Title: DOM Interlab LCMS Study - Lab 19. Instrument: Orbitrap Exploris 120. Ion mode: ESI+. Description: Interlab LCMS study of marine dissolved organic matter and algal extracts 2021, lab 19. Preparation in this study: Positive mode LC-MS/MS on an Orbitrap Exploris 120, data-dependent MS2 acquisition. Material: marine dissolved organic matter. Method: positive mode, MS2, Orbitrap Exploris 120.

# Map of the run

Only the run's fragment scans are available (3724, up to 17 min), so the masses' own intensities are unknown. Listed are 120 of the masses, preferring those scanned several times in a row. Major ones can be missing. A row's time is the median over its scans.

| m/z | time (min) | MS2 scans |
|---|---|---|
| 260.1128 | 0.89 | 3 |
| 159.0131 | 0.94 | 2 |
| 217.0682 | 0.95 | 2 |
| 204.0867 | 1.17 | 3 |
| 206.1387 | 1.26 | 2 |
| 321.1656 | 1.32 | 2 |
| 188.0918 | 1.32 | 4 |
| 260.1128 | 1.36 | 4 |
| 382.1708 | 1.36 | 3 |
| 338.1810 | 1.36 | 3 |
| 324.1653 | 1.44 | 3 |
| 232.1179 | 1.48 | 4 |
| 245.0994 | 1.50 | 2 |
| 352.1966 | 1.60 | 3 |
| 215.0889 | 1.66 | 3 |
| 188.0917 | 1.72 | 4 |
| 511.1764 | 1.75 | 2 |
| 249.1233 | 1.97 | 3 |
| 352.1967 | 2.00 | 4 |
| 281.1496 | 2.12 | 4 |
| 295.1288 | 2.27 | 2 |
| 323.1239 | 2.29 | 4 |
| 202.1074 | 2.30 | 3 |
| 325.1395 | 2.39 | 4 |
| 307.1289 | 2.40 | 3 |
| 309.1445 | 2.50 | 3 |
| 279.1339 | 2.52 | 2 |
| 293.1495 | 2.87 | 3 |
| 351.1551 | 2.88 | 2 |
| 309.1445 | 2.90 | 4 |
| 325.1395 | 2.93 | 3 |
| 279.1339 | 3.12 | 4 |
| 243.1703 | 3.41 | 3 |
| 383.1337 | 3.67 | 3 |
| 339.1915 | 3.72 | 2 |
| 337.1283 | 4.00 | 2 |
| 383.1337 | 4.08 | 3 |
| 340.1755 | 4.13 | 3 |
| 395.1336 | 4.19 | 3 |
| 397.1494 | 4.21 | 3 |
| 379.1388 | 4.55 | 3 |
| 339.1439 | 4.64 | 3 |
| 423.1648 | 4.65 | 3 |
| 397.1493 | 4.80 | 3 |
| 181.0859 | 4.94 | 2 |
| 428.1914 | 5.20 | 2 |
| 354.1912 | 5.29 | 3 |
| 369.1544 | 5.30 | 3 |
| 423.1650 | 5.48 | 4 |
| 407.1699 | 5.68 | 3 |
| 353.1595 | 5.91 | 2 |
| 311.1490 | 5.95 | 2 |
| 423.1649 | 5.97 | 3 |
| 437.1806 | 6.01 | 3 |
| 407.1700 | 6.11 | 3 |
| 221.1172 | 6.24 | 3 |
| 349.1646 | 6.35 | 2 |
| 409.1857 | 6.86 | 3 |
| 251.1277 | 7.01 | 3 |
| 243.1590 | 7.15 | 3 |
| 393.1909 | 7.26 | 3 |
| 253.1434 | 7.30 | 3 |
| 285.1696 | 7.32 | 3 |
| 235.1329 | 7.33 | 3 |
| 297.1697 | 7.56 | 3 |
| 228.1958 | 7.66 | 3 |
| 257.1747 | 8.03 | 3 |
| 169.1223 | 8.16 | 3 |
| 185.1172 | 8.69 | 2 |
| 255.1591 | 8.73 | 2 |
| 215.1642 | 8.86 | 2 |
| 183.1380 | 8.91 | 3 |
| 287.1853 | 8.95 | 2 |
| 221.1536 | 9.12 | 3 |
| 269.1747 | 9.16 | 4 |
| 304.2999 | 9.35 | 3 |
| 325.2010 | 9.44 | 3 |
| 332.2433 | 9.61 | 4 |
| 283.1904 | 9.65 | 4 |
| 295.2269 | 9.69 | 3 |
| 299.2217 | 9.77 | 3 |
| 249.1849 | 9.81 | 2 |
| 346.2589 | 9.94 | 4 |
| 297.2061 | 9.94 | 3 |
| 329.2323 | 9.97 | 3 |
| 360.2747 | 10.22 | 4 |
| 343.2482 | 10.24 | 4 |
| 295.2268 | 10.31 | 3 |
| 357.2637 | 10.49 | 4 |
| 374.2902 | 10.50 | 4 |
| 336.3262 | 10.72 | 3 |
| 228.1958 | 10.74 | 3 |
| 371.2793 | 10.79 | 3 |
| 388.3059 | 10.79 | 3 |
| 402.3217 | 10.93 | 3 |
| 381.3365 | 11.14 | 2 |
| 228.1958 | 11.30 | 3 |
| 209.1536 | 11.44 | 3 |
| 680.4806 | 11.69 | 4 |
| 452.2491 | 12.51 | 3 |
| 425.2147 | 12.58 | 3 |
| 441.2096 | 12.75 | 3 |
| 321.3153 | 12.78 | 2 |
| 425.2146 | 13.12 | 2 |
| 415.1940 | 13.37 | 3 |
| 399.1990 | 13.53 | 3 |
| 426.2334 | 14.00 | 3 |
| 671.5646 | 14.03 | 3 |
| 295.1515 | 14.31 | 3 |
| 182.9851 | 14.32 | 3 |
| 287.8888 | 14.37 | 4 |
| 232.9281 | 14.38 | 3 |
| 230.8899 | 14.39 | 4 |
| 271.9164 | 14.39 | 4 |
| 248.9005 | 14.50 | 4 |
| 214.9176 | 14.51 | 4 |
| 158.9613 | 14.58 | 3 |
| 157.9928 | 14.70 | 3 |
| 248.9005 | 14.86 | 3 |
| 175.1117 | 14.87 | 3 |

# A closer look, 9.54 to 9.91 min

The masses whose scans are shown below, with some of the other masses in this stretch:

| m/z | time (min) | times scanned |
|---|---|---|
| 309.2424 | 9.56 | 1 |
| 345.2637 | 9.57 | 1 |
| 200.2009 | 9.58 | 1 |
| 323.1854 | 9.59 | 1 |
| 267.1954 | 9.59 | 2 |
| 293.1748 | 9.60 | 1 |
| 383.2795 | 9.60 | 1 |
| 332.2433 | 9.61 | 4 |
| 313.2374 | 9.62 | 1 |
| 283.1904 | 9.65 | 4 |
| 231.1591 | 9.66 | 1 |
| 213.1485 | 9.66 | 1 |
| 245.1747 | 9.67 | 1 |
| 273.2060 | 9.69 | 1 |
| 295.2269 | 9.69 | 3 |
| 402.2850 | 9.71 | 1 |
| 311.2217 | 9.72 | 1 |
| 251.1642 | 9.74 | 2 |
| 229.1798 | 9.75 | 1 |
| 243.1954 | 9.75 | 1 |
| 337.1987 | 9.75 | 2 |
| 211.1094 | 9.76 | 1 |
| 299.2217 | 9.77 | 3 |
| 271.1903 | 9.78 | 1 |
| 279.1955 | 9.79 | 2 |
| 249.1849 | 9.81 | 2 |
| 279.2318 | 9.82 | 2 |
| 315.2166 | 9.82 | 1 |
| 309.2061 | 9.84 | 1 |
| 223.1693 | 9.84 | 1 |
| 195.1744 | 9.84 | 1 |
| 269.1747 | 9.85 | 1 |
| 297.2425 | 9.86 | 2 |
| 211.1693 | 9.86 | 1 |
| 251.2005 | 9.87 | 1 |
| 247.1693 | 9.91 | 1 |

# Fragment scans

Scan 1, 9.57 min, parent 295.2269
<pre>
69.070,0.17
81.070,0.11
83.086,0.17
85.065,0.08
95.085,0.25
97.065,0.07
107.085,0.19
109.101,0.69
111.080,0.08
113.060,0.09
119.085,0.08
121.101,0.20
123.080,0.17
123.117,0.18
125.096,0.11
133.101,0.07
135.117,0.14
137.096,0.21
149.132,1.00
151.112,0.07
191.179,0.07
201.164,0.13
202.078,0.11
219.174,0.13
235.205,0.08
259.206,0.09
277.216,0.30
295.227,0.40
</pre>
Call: Composition C18H31O3+; not identified further.
Peak formulas, by exact mass:
  295.227 C18H31O3+ (precursor)
  277.216 C18H29O2+ loss of H2O
  259.206 C18H27O+ loss of 2 H2O
  235.205 C16H27O+ loss of C2H4O2
  219.174 C15H23O+ loss of C3H8O2
  201.164 C15H21+
  191.179 C14H23+
  151.112 C10H15O+
  149.132 C11H17+
  135.117 C10H15+
  133.101 C10H13+
  125.096 C8H13O+
  123.117 C9H15+
  119.085 C9H11+
  113.060 C6H9O2+
  111.080 C7H11O+
  109.101 C8H13+
  107.085 C8H11+
  97.065 C6H9O+
  95.085 C7H11+
  85.065 C5H9O+
  83.086 C6H11+
  81.070 C6H9+
  69.070 C5H9+

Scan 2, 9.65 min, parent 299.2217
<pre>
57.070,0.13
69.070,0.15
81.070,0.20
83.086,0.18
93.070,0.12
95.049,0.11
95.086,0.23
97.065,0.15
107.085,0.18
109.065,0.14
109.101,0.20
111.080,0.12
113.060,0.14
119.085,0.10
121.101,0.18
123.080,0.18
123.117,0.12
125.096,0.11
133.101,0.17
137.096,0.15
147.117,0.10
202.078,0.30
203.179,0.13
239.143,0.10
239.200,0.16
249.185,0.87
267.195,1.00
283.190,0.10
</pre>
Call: Likely formula C17H30O4 ([M+H]+, ion C17H31O4+).
Peak formulas, by exact mass:
  283.190 C16H27O4+ loss of CH4
  267.195 C16H27O3+ loss of CH4O
  249.185 C16H25O2+
  239.200 C15H27O2+ loss of C2H4O2
  203.179 C15H23+
  147.117 C11H15+
  133.101 C10H13+
  125.096 C8H13O+
  123.117 C9H15+
  119.085 C9H11+
  113.060 C6H9O2+
  111.080 C7H11O+
  109.101 C8H13+
  109.065 C7H9O+
  107.085 C8H11+
  97.065 C6H9O+
  95.086 C7H11+
  95.049 C6H7O+
  93.070 C7H9+
  83.086 C6H11+
  81.070 C6H9+
  69.070 C5H9+
  57.070 C4H9+

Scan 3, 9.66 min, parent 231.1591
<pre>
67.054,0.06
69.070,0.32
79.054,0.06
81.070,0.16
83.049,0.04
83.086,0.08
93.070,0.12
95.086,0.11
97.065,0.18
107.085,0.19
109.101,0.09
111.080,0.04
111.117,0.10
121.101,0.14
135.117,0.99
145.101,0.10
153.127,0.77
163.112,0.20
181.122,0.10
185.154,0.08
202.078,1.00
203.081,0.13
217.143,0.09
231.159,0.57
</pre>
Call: Composition C12H23O4+; not identified further.
Peak formulas, by exact mass:
  231.159 C12H23O4+ (precursor)
  217.143 C11H21O4+ loss of CH2
  185.154 C11H21O2+ loss of CH2O2
  181.122 C11H17O2+
  163.112 C11H15O+
  153.127 C10H17O+ loss of C2H6O3
  145.101 C11H13+
  135.117 C10H15+
  111.117 C8H15+
  111.080 C7H11O+
  109.101 C8H13+
  107.085 C8H11+
  97.065 C6H9O+
  95.086 C7H11+
  93.070 C7H9+
  83.086 C6H11+
  83.049 C5H7O+
  81.070 C6H9+
  79.054 C6H7+
  69.070 C5H9+
  67.054 C5H7+

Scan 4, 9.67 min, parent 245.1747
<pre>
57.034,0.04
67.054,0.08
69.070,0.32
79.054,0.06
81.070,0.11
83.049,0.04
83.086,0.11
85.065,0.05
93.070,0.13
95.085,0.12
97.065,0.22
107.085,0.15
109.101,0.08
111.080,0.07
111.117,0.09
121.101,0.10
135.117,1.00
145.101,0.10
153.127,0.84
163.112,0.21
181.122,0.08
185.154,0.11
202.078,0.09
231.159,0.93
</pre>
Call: Likely formula C13H24O4 ([M+H]+, ion C13H25O4+). Class: Fatty Acyls.
Ranked candidates for C13H24O4 [M+H]+:
  Dimethyl undecanedioate, COC(=O)CCCCCCCCCC(=O)OC 14%
  12-methoxy-12-oxododecanoic acid, COC(=O)CCCCCCCCCCC(=O)O 4%
  other 82%
Peak formulas, by exact mass:
  231.159 C12H23O4+ loss of CH2
  185.154 C11H21O2+ loss of C2H4O2
  181.122 C11H17O2+
  163.112 C11H15O+
  153.127 C10H17O+ loss of C3H8O3
  145.101 C11H13+
  135.117 C10H15+
  111.117 C8H15+
  111.080 C7H11O+
  109.101 C8H13+
  107.085 C8H11+
  97.065 C6H9O+
  95.085 C7H11+
  93.070 C7H9+
  85.065 C5H9O+
  83.086 C6H11+
  83.049 C5H7O+
  81.070 C6H9+
  79.054 C6H7+
  69.070 C5H9+
  67.054 C5H7+
  57.034 C3H5O+

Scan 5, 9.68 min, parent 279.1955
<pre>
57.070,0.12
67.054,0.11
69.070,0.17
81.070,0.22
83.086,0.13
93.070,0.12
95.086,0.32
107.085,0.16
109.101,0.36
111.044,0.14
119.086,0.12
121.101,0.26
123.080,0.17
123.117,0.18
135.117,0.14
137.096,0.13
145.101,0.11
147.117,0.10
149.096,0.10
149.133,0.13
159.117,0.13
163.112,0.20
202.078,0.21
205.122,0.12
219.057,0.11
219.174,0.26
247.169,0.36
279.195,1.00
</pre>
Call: Composition C17H27O3+; not identified further.
Peak formulas, by exact mass:
  279.195 C17H27O3+ (precursor)
  247.169 C16H23O2+ loss of CH4O
  219.174 C15H23O+ loss of C2H4O2
  205.122 C13H17O2+ loss of C4H10O
  163.112 C11H15O+
  159.117 C12H15+
  149.133 C11H17+
  149.096 C10H13O+
  147.117 C11H15+
  145.101 C11H13+
  135.117 C10H15+
  123.117 C9H15+
  119.086 C9H11+
  111.044 C6H7O2+
  109.101 C8H13+
  107.085 C8H11+
  95.086 C7H11+
  93.070 C7H9+
  83.086 C6H11+
  81.070 C6H9+
  69.070 C5H9+
  67.054 C5H7+
  57.070 C4H9+

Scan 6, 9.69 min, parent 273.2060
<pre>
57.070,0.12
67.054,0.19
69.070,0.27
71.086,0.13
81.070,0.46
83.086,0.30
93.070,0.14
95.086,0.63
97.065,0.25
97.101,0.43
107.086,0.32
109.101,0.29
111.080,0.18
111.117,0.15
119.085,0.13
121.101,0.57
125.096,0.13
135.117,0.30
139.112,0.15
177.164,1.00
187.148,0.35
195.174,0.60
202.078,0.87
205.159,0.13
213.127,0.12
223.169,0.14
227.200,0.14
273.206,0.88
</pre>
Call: Tentatively 14-methoxy-14-oxotetradecanoic acid, COC(=O)CCCCCCCCCCCCC(=O)O or a related isomer (C15H28O4, [M+H]+).
Ranked candidates for C15H28O4 [M+H]+:
  14-methoxy-14-oxotetradecanoic acid, COC(=O)CCCCCCCCCCCCC(=O)O 18%
  Pentadecanedioic acid, O=C(O)CCCCCCCCCCCCCC(=O)O 4%
  other 78%
Peak formulas, by exact mass:
  273.206 C15H29O4+ (precursor)
  227.200 C14H27O2+ loss of CH2O2
  223.169 C14H23O2+
  205.159 C14H21O+
  195.174 C13H23O+ loss of C2H6O3
  187.148 C14H19+
  177.164 C13H21+
  139.112 C9H15O+
  135.117 C10H15+
  125.096 C8H13O+
  119.085 C9H11+
  111.117 C8H15+
  111.080 C7H11O+
  109.101 C8H13+
  107.086 C8H11+
  97.101 C7H13+
  97.065 C6H9O+
  95.086 C7H11+
  93.070 C7H9+
  83.086 C6H11+
  81.070 C6H9+
  71.086 C5H11+
  69.070 C5H9+
  67.054 C5H7+
  57.070 C4H9+

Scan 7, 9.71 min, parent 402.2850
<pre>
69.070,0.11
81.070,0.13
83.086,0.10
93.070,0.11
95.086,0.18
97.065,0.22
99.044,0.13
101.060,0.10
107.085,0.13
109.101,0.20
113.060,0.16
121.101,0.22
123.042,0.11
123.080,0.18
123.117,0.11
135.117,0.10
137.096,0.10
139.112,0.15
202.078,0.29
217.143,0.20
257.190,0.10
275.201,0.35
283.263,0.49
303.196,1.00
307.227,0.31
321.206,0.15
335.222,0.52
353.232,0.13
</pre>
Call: Likely formula C21H36O6 ([M+NH4]+, ion C21H40NO6+).
Peak formulas, by exact mass:
  353.232 C20H33O5+
  335.222 C20H31O4+
  321.206 C19H29O4+
  307.227 C19H31O3+
  303.196 C19H27O3+
  283.263 C18H35O2+
  275.201 C18H27O2+
  257.190 C18H25O+
  217.143 C11H21O4+
  139.112 C9H15O+
  135.117 C10H15+
  123.117 C9H15+
  113.060 C6H9O2+
  109.101 C8H13+
  107.085 C8H11+
  101.060 C5H9O2+
  99.044 C5H7O2+
  97.065 C6H9O+
  95.086 C7H11+
  93.070 C7H9+
  83.086 C6H11+
  81.070 C6H9+
  69.070 C5H9+

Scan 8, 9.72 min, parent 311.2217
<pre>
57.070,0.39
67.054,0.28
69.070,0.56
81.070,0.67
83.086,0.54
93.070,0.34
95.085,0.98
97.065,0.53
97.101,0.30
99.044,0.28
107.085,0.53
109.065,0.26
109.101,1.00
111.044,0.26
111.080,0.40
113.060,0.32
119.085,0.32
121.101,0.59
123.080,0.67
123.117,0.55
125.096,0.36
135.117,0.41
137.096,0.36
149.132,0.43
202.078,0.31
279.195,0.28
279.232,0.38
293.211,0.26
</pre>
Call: Composition C18H31O4+; not identified further.
Peak formulas, by exact mass:
  293.211 C18H29O3+ loss of H2O
  279.195 C17H27O3+ loss of CH4O
  149.132 C11H17+
  135.117 C10H15+
  125.096 C8H13O+
  123.117 C9H15+
  119.085 C9H11+
  113.060 C6H9O2+
  111.080 C7H11O+
  111.044 C6H7O2+
  109.101 C8H13+
  109.065 C7H9O+
  107.085 C8H11+
  99.044 C5H7O2+
  97.101 C7H13+
  97.065 C6H9O+
  95.085 C7H11+
  93.070 C7H9+
  83.086 C6H11+
  81.070 C6H9+
  69.070 C5H9+
  67.054 C5H7+
  57.070 C4H9+

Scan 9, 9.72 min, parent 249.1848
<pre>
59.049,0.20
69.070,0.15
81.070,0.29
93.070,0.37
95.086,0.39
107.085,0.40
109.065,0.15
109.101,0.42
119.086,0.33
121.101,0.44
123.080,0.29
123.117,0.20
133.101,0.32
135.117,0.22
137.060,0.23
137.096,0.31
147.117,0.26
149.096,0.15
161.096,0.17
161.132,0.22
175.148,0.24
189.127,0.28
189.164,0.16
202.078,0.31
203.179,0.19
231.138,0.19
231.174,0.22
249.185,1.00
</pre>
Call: Composition C16H25O2+; not identified further.
Peak formulas, by exact mass:
  249.185 C16H25O2+ (precursor)
  231.174 C16H23O+ loss of H2O
  203.179 C15H23+ loss of CH2O2
  189.164 C14H21+ loss of C2H4O2
  189.127 C13H17O+ loss of C3H8O
  175.148 C13H19+ loss of C3H6O2
  161.132 C12H17+ loss of C4H8O2
  161.096 C11H13O+ loss of C5H12O
  149.096 C10H13O+
  147.117 C11H15+
  137.060 C8H9O2+
  135.117 C10H15+
  133.101 C10H13+
  123.117 C9H15+
  119.086 C9H11+
  109.101 C8H13+
  109.065 C7H9O+
  107.085 C8H11+
  95.086 C7H11+
  93.070 C7H9+
  81.070 C6H9+
  69.070 C5H9+
  59.049 C3H7O+

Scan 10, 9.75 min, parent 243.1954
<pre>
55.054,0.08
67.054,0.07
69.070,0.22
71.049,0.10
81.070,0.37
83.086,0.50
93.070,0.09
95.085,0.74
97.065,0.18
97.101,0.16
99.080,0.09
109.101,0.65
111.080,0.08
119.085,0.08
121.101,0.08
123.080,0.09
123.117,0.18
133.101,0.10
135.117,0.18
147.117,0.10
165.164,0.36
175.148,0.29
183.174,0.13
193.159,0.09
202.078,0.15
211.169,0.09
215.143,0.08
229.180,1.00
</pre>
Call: Likely formula C14H26O3 ([M+H]+, ion C14H27O3+).
Ranked candidates for C14H26O3 [M+H]+:
  methyl 11-oxotridecanoate, CCC(=O)CCCCCCCCCC(=O)OC 14%
  other 86%
Peak formulas, by exact mass:
  229.180 C13H25O3+ loss of CH2
  211.169 C13H23O2+ loss of CH4O
  193.159 C13H21O+
  183.174 C12H23O+ loss of C2H4O2
  175.148 C13H19+
  165.164 C12H21+ loss of C2H6O3
  147.117 C11H15+
  133.101 C10H13+
  123.117 C9H15+
  119.085 C9H11+
  111.080 C7H11O+
  109.101 C8H13+
  99.080 C6H11O+
  97.101 C7H13+
  97.065 C6H9O+
  95.085 C7H11+
  93.070 C7H9+
  83.086 C6H11+
  81.070 C6H9+
  71.049 C4H7O+
  69.070 C5H9+
  67.054 C5H7+
  55.054 C4H7+

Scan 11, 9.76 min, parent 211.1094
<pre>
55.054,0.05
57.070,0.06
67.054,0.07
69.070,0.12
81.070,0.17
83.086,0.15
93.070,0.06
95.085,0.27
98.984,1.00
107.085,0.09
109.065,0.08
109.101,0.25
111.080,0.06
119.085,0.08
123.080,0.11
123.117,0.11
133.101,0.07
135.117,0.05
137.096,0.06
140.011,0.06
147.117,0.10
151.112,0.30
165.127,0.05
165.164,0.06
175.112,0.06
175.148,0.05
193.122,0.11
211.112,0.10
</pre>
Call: Likely formula C8H19O4P ([M+H]+, ion C8H20O4P+). Class: Organic phosphoric acids and derivatives.
Ranked candidates for C8H19O4P [M+H]+:
  Di-n-butyl phosphate, CCCCOP(=O)(O)OCCCC 36%
  other 64%
Peak formulas, by exact mass:
  211.112 C8H20O4P+ (precursor)
  111.080 C7H11O+
  109.101 C8H13+
  109.065 C7H9O+
  107.085 C8H11+
  98.984 H4O4P+
  95.085 C7H11+
  93.070 C7H9+
  83.086 C6H11+
  81.070 C6H9+
  69.070 C5H9+
  67.054 C5H7+
  57.070 C4H9+
  55.054 C4H7+

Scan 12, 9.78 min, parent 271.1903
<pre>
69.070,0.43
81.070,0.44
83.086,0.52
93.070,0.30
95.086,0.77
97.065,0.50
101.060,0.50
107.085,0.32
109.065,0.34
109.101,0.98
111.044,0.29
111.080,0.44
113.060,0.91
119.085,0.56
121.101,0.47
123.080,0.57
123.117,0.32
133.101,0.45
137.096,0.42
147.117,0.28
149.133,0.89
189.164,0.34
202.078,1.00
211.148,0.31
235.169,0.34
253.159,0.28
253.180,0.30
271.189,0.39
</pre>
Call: Likely formula C15H26O4 ([M+H]+, ion C15H27O4+).
Peak formulas, by exact mass:
  271.189 C15H27O4+ (precursor)
  253.180 C15H25O3+ loss of H2O
  235.169 C15H23O2+ loss of 2 H2O
  189.164 C14H21+
  149.133 C11H17+
  147.117 C11H15+
  133.101 C10H13+
  123.117 C9H15+
  119.085 C9H11+
  113.060 C6H9O2+
  111.080 C7H11O+
  111.044 C6H7O2+
  109.101 C8H13+
  109.065 C7H9O+
  107.085 C8H11+
  101.060 C5H9O2+
  97.065 C6H9O+
  95.086 C7H11+
  93.070 C7H9+
  83.086 C6H11+
  81.070 C6H9+
  69.070 C5H9+

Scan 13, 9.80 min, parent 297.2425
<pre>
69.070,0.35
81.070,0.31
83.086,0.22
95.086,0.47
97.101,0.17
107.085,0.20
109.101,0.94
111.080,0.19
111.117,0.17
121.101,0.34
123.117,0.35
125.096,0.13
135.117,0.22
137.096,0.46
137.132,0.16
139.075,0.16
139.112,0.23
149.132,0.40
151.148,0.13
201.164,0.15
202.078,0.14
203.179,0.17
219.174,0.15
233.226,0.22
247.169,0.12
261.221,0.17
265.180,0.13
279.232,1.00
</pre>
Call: Composition C18H33O3+; not identified further.
Peak formulas, by exact mass:
  279.232 C18H31O2+ loss of H2O
  261.221 C18H29O+ loss of 2 H2O
  233.226 C17H29+ loss of CH2O2 + H2O
  219.174 C15H23O+
  203.179 C15H23+
  201.164 C15H21+
  151.148 C11H19+
  149.132 C11H17+
  139.112 C9H15O+
  139.075 C8H11O2+
  137.132 C10H17+
  135.117 C10H15+
  125.096 C8H13O+
  123.117 C9H15+
  111.117 C8H15+
  111.080 C7H11O+
  109.101 C8H13+
  107.085 C8H11+
  97.101 C7H13+
  95.086 C7H11+
  83.086 C6H11+
  81.070 C6H9+
  69.070 C5H9+

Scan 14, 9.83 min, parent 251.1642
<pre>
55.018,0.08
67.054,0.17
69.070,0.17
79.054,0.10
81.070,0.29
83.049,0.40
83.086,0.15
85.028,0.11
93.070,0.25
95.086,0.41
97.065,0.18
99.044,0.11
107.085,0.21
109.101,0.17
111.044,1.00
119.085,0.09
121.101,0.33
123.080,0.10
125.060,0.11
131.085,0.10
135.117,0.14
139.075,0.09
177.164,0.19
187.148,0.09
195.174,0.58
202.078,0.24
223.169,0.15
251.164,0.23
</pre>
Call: Composition C15H23O3+; not identified further.
Peak formulas, by exact mass:
  251.164 C15H23O3+ (precursor)
  223.169 C14H23O2+ loss of CO
  195.174 C13H23O+ loss of C2O2
  187.148 C14H19+ loss of CH2O2 + H2O
  177.164 C13H21+ loss of C2H2O3
  139.075 C8H11O2+
  135.117 C10H15+
  131.085 C10H11+
  125.060 C7H9O2+
  119.085 C9H11+
  111.044 C6H7O2+
  109.101 C8H13+
  107.085 C8H11+
  99.044 C5H7O2+
  97.065 C6H9O+
  95.086 C7H11+
  93.070 C7H9+
  85.028 C4H5O2+
  83.086 C6H11+
  83.049 C5H7O+
  81.070 C6H9+
  79.054 C6H7+
  69.070 C5H9+
  67.054 C5H7+
  55.018 C3H3O+

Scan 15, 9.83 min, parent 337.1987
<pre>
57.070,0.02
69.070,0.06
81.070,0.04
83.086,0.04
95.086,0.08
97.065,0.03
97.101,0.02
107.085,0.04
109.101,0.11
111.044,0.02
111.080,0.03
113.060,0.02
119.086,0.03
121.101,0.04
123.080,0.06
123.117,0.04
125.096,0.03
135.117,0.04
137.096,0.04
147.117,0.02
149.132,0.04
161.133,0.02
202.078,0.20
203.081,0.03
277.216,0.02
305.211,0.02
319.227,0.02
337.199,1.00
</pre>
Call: Best ion formula, uncertain: C17H30NaO5+.
Peak formulas, by exact mass:
  337.199 C17H30NaO5+ (precursor)
  161.133 C12H17+
  149.132 C11H17+
  147.117 C11H15+
  135.117 C10H15+
  125.096 C8H13O+
  123.117 C9H15+
  119.086 C9H11+
  113.060 C6H9O2+
  111.080 C7H11O+
  111.044 C6H7O2+
  109.101 C8H13+
  107.085 C8H11+
  97.101 C7H13+
  97.065 C6H9O+
  95.086 C7H11+
  83.086 C6H11+
  81.070 C6H9+
  69.070 C5H9+
  57.070 C4H9+

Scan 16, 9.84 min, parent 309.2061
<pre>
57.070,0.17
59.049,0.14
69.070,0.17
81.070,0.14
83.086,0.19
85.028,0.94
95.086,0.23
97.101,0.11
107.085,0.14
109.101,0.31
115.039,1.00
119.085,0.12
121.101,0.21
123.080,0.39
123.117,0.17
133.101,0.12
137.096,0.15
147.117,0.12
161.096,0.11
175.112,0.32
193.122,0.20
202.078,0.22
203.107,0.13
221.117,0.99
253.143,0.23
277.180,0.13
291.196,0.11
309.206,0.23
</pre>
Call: Composition C18H29O4+; not identified further.
Peak formulas, by exact mass:
  309.206 C18H29O4+ (precursor)
  291.196 C18H27O3+ loss of H2O
  277.180 C17H25O3+ loss of CH4O
  253.143 C14H21O4+ loss of C4H8
  221.117 C13H17O3+ loss of C5H12O
  193.122 C12H17O2+
  175.112 C12H15O+
  161.096 C11H13O+
  147.117 C11H15+
  133.101 C10H13+
  123.117 C9H15+
  119.085 C9H11+
  115.039 C5H7O3+
  109.101 C8H13+
  107.085 C8H11+
  97.101 C7H13+
  95.086 C7H11+
  85.028 C4H5O2+
  83.086 C6H11+
  81.070 C6H9+
  69.070 C5H9+
  59.049 C3H7O+
  57.070 C4H9+

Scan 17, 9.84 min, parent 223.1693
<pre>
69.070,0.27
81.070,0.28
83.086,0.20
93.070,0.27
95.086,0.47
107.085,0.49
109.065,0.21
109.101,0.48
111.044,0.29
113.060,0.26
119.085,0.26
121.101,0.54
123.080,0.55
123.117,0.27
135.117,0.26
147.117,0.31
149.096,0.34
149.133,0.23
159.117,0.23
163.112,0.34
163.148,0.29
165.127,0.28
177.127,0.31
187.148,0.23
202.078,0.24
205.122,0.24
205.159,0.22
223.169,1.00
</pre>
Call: Composition C14H23O2+; not identified further.
Peak formulas, by exact mass:
  223.169 C14H23O2+ (precursor)
  205.159 C14H21O+ loss of H2O
  187.148 C14H19+ loss of 2 H2O
  177.127 C12H17O+ loss of C2H6O
  165.127 C11H17O+ loss of C3H6O
  163.148 C12H19+ loss of C2H4O2
  163.112 C11H15O+ loss of C3H8O
  159.117 C12H15+
  149.133 C11H17+ loss of C3H6O2
  149.096 C10H13O+ loss of C4H10O
  147.117 C11H15+ loss of C3H8O2
  135.117 C10H15+ loss of C4H8O2
  123.117 C9H15+
  119.085 C9H11+
  113.060 C6H9O2+
  111.044 C6H7O2+
  109.101 C8H13+
  109.065 C7H9O+
  107.085 C8H11+
  95.086 C7H11+
  93.070 C7H9+
  83.086 C6H11+
  81.070 C6H9+
  69.070 C5H9+

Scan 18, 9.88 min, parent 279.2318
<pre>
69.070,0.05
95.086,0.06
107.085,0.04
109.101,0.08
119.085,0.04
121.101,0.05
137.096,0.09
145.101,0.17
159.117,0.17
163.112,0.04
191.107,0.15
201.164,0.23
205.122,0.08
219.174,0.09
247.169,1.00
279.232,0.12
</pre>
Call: Composition C18H31O2+; not identified further. Some main peaks are unassigned, so the spectrum may be mixed.

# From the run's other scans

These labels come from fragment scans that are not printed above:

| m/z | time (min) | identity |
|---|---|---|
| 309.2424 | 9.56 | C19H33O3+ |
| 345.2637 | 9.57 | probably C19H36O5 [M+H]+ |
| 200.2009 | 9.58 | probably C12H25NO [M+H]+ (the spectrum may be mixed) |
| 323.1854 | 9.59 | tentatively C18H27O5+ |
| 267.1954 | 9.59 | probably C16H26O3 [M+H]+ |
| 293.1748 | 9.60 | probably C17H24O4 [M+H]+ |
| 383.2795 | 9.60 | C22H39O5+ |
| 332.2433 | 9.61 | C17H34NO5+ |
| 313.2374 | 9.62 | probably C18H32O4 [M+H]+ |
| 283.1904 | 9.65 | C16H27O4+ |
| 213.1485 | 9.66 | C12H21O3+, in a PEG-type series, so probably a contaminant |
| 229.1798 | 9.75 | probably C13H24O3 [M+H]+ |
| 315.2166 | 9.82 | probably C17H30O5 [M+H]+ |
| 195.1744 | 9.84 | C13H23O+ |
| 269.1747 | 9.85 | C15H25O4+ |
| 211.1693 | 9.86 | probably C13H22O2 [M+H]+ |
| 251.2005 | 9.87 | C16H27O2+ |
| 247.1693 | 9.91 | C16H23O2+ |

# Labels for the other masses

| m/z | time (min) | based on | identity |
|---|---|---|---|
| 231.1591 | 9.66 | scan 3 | C12H23O4+ |
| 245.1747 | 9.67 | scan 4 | probably C13H24O4 [M+H]+ |
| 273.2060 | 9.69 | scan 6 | tentatively 14-methoxy-14-oxotetradecanoic acid or an isomer, C15H28O4 [M+H]+ |
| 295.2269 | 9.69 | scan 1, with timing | probably [M+H-H2O]+ of the molecule that gives 313.2374 (C18H32O4) |
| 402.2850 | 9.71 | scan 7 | probably C21H36O6 [M+NH4]+ |
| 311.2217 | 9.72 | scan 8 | C18H31O4+ |
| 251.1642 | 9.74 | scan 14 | C15H23O3+ |
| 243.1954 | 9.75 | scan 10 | probably C14H26O3 [M+H]+ |
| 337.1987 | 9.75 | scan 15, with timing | probably [M+Na]+ of the molecule that gives 315.2166 (C17H30O5) |
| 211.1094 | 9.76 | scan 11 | probably C8H19O4P [M+H]+ |
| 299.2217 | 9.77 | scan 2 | probably C17H30O4 [M+H]+ |
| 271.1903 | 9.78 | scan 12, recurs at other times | probably C15H26O4 [M+H]+ (perhaps background, or a peak's tail) |
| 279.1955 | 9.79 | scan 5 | C17H27O3+ |
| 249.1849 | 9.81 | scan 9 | C16H25O2+ |
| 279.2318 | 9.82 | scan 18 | probably C18H31O2+ (the spectrum may be mixed) |
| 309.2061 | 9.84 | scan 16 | C18H29O4+ |
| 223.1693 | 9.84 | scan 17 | C14H23O2+ |
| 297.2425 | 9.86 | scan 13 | C18H33O3+ |

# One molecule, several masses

- At 9.62 min, 2 masses probably come from one molecule, C18H32O4: 313.2374 [M+H]+ and 295.2269 [M+H-H2O]+.
- At 9.82 min, 2 masses probably come from one molecule, C17H30O5: 315.2166 [M+H]+ and 337.1987 [M+Na]+.